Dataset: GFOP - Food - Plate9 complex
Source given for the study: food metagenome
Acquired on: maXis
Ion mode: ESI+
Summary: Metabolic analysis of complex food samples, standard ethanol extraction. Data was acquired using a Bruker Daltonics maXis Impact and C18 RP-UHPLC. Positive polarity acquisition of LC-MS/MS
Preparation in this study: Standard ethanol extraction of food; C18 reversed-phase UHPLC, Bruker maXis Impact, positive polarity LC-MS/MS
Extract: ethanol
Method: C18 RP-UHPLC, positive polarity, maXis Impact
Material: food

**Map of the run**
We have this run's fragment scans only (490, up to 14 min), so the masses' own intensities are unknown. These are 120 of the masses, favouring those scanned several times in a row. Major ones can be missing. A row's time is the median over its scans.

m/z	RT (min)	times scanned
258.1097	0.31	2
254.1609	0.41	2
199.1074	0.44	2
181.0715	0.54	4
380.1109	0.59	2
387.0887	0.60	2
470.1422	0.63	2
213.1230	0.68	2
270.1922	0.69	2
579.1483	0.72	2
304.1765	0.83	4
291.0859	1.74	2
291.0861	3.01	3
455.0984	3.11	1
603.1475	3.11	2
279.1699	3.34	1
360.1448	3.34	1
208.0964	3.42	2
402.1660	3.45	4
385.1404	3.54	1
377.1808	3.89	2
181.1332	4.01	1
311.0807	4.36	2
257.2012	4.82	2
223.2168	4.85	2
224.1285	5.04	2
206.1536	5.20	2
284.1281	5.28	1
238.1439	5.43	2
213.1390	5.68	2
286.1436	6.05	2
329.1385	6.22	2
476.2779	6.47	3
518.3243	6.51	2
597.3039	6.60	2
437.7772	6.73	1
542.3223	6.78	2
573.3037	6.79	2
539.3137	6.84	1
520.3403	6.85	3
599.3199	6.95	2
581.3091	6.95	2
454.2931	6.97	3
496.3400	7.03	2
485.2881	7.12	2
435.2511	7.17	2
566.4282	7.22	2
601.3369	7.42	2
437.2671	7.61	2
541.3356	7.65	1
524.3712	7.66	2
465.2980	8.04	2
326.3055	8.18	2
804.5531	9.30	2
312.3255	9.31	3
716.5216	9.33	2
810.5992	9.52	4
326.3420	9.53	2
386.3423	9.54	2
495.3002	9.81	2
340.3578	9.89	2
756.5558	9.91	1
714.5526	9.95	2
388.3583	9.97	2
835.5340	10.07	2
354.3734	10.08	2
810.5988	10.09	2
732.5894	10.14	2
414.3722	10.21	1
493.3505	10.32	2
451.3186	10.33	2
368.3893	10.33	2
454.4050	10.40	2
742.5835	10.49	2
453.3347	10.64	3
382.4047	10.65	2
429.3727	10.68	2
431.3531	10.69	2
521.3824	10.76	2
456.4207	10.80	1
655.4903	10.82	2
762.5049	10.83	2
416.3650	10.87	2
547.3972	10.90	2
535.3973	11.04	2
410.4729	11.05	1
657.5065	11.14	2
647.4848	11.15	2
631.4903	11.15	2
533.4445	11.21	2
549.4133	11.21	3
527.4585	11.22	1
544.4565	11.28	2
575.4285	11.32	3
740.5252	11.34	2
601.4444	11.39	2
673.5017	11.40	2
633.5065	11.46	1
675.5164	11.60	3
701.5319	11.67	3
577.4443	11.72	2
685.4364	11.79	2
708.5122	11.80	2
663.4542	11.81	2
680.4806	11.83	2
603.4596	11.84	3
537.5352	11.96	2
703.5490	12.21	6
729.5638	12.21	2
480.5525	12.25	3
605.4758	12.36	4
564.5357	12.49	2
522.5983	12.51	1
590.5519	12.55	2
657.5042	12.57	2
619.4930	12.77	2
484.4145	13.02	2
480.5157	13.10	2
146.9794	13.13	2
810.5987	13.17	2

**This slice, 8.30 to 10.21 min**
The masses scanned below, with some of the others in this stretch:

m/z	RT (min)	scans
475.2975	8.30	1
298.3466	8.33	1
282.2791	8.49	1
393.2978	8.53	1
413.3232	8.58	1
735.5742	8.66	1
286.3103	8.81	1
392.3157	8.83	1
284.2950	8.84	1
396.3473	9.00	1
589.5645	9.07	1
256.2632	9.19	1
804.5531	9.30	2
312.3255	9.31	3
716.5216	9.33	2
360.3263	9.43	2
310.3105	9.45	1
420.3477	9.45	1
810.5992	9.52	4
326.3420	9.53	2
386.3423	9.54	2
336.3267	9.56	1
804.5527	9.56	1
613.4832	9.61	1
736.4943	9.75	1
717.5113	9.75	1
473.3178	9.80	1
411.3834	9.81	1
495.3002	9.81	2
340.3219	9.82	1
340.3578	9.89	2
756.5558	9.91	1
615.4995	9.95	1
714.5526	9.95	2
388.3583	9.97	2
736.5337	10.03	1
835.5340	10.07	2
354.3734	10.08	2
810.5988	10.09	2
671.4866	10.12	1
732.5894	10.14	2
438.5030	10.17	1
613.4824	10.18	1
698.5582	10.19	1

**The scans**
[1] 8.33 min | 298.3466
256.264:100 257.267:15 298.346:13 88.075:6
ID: Ion formula probably C20H44N+. Much of the strong signal is not assigned to this ion.

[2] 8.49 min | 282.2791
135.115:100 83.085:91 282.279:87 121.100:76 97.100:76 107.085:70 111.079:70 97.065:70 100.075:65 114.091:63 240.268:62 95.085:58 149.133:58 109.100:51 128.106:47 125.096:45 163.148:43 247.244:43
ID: Neutral losses: C2H2O to 240.268. A weak lead: FA 18:1 amide, C18H35NO, [M+H]+. Estimated probability 0.51.

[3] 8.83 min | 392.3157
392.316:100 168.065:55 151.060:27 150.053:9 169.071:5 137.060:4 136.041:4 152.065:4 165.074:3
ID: Low-mass fragments fit 168.065 C8H10NO3+, 137.060 C8H9O2+.

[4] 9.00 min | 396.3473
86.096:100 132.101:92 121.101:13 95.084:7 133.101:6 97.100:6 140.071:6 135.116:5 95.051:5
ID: C24H45NO3, seen as [M+H]+: FA 18:1 amide of leucine. Double-bond position and branching are not determined.

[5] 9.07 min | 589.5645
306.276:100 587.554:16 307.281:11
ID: Ion formula C36H74N2NaO2+; adduct and structure open. Estimated probability 0.94.

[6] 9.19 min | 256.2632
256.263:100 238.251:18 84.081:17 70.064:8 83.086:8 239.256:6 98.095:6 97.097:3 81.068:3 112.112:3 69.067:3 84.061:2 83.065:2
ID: C16H34NO+; most likely C16H33NO as [M+H]+. No structure assigned. Estimated probability 0.99.

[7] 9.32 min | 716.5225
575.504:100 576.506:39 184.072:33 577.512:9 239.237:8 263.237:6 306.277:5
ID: Ion formula C39H75NO8P+; adduct and structure open. Estimated probability 1.00. Class: Glycerophospholipids.

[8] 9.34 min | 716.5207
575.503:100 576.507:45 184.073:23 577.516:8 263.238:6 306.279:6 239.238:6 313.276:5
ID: Ion formula C39H75NO8P+; adduct and structure open. Estimated probability 1.00.

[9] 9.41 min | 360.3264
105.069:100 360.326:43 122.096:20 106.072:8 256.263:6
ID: [M+H]+ of C24H41NO; probably C16 0 N-Acyl 2-phenylethylamine, CCCCCCCCCCCCCCCC(=O)NCCc1ccccc1 or a near isomer. Estimated probability 0.80. Class: Fatty Acyls.

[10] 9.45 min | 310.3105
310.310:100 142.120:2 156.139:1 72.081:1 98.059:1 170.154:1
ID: Ion formula C20H40NO+; adduct and structure open.

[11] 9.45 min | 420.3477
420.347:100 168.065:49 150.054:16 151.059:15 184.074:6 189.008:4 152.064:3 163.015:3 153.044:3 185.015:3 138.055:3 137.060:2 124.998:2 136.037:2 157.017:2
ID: Low-mass fragments fit 168.065 C8H10NO3+, 138.055 C7H8NO2+.

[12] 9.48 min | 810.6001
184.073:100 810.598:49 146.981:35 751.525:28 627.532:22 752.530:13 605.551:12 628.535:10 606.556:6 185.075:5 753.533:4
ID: Ion formula C44H86NNaO8P+; adduct and structure open. Estimated probability 0.95. Class: Glycerophospholipids.

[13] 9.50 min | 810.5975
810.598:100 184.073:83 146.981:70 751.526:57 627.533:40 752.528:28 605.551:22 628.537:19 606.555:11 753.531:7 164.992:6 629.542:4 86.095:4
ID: Ion formula C44H86NNaO8P+; adduct and structure open. This scan alone may not settle the call. Estimated probability 0.92.

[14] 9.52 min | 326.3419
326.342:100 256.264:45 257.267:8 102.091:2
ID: C21H44NO+; most likely C21H43NO as [M+H]+. No structure assigned. Estimated probability 1.00. Class: Fatty Acyls.
Chance of each structure for C21H43NO [M+H]+:
0.16 amylamine-C16:0, CCCCCCCCCCCCCCCC(=O)NCCCCC
0.10 N-(3-methylbutyl)hexadecanamide, CCCCCCCCCCCCCCCC(=O)NCCC(C)C
0.06 CCCCCCCCCCCCCCCC(=O)NCC(C)CC (in silico)
0.68 not listed

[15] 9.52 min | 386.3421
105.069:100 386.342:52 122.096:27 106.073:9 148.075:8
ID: A weak lead: FA 18:1 amide of phenethylamine, C26H43NO, [M+H]+. Estimated probability 0.53.

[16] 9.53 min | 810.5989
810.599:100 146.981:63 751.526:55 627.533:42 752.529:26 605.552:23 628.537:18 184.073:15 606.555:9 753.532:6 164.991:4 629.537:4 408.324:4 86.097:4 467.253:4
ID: Ion formula C44H86NNaO8P+; adduct and structure open. Estimated probability 0.94. Class: Glycerophospholipids.

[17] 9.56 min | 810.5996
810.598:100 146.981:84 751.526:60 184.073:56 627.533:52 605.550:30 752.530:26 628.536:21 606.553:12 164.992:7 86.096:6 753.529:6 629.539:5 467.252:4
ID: Ion formula C44H86NNaO8P+; adduct and structure open. Estimated probability 0.95. Class: Glycerophospholipids.

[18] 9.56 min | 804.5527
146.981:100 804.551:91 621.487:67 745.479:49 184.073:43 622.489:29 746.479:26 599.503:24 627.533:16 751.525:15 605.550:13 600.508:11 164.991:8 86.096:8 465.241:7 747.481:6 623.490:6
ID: Neutral losses: C3H9N to 745.479. A weak lead: PC 36:4, C44H80NO8P, [M+Na]+. Estimated probability 0.60.

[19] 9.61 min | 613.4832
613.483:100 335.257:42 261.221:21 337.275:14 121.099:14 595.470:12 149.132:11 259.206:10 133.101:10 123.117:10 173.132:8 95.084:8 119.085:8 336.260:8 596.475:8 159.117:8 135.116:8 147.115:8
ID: C39H65O5+; most likely C39H64O5 as [M+H]+. No structure assigned. Estimated probability 0.94. Class: Glycerolipids.

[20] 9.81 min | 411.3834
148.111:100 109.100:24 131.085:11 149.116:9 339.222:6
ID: Low-mass fragments fit 148.111 C10H14N+, 131.085 C10H11+, 109.100 C8H13+.

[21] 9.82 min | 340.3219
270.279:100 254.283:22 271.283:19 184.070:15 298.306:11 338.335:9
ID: Ion formula C21H42NO2+; adduct and structure open. Estimated probability 0.96.
Chance of each structure for C21H41NO2 [M+H]+:
0.09 C=C(C)C(=O)OCC(C)CCCCCCCCCCCCN(C)C
0.03 15-(dimethylamino)pentadecyl 2-methylprop-2-enoate, C=C(C)C(=O)OCCCCCCCCCCCCCCCN(C)C
0.88 not listed

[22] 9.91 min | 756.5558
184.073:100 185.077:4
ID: [M+H]+ of PC 34:3, C42H78NO8P (rule-based lipid annotation).

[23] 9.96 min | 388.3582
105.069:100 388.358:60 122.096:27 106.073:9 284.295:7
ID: Tentatively N-(2-phenylethyl)octadecanamide, CCCCCCCCCCCCCCCCCC(=O)NCCc1ccccc1 or a related isomer (C26H45NO, [M+H]+). This structure is predicted, not taken from a compound database. Estimated probability 0.68.

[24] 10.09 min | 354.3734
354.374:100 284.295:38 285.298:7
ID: C23H48NO+; most likely C23H47NO as [M+H]+. No structure assigned. Estimated probability 1.00.

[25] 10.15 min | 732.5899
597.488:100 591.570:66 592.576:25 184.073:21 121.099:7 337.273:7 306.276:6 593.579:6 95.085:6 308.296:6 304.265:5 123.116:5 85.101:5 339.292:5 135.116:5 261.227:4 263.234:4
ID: Ion formula C41H83NO7P+; adduct and structure open. Estimated probability 0.95.

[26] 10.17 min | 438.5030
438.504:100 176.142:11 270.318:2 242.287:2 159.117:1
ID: Ion formula probably C30H64N+.

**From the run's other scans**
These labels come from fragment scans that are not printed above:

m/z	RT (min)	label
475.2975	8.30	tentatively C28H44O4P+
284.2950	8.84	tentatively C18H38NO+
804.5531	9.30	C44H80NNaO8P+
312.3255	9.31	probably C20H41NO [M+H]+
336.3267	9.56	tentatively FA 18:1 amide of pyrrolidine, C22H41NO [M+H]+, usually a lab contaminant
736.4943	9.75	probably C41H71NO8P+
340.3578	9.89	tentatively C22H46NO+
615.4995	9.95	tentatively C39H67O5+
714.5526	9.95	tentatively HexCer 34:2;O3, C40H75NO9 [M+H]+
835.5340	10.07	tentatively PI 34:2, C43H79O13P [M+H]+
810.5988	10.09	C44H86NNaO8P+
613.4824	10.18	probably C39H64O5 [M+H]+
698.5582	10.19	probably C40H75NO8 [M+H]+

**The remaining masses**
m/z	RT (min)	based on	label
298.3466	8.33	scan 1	tentatively C20H44N+ (the spectrum may be mixed)
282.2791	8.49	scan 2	tentatively FA 18:1 amide, C18H35NO [M+H]+, usually a lab contaminant
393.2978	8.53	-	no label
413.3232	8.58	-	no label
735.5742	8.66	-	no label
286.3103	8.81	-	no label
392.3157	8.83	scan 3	no label
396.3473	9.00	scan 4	putatively FA 18:1 amide of leucine, C24H45NO3 [M+H]+
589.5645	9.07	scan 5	C36H74N2NaO2+
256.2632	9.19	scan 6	probably C16H33NO [M+H]+
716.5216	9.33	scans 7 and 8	C39H75NO8P+
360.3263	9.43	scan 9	likely C16 0 N-Acyl 2-phenylethylamine or an isomer, C24H41NO [M+H]+
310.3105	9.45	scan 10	probably C20H40NO+
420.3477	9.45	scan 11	no label
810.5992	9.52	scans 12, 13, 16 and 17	C44H86NNaO8P+
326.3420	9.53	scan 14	probably C21H43NO [M+H]+
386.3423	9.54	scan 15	tentatively FA 18:1 amide of phenethylamine, C26H43NO [M+H]+
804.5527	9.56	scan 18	tentatively PC 36:4, C44H80NO8P [M+Na]+
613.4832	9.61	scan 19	probably C39H64O5 [M+H]+
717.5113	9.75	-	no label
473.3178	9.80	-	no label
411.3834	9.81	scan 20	no label
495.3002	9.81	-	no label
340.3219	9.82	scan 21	C21H42NO2+
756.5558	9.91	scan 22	PC 34:3, C42H78NO8P [M+H]+
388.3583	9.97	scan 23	tentatively N-(2-phenylethyl)octadecanamide or an isomer, C26H45NO [M+H]+
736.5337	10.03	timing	probably [M+Na]+ of the molecule that gives 714.5526 (tentatively HexCer 34:2;O3)
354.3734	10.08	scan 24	probably C23H47NO [M+H]+
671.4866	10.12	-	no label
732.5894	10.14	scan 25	C41H83NO7P+
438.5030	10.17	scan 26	tentatively C30H64N+

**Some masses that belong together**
- At 9.95 min, 2 masses probably come from one molecule, tentatively HexCer 34:2;O3 (C40H75NO9): 714.5526 [M+H]+ and 736.5337 [M+Na]+.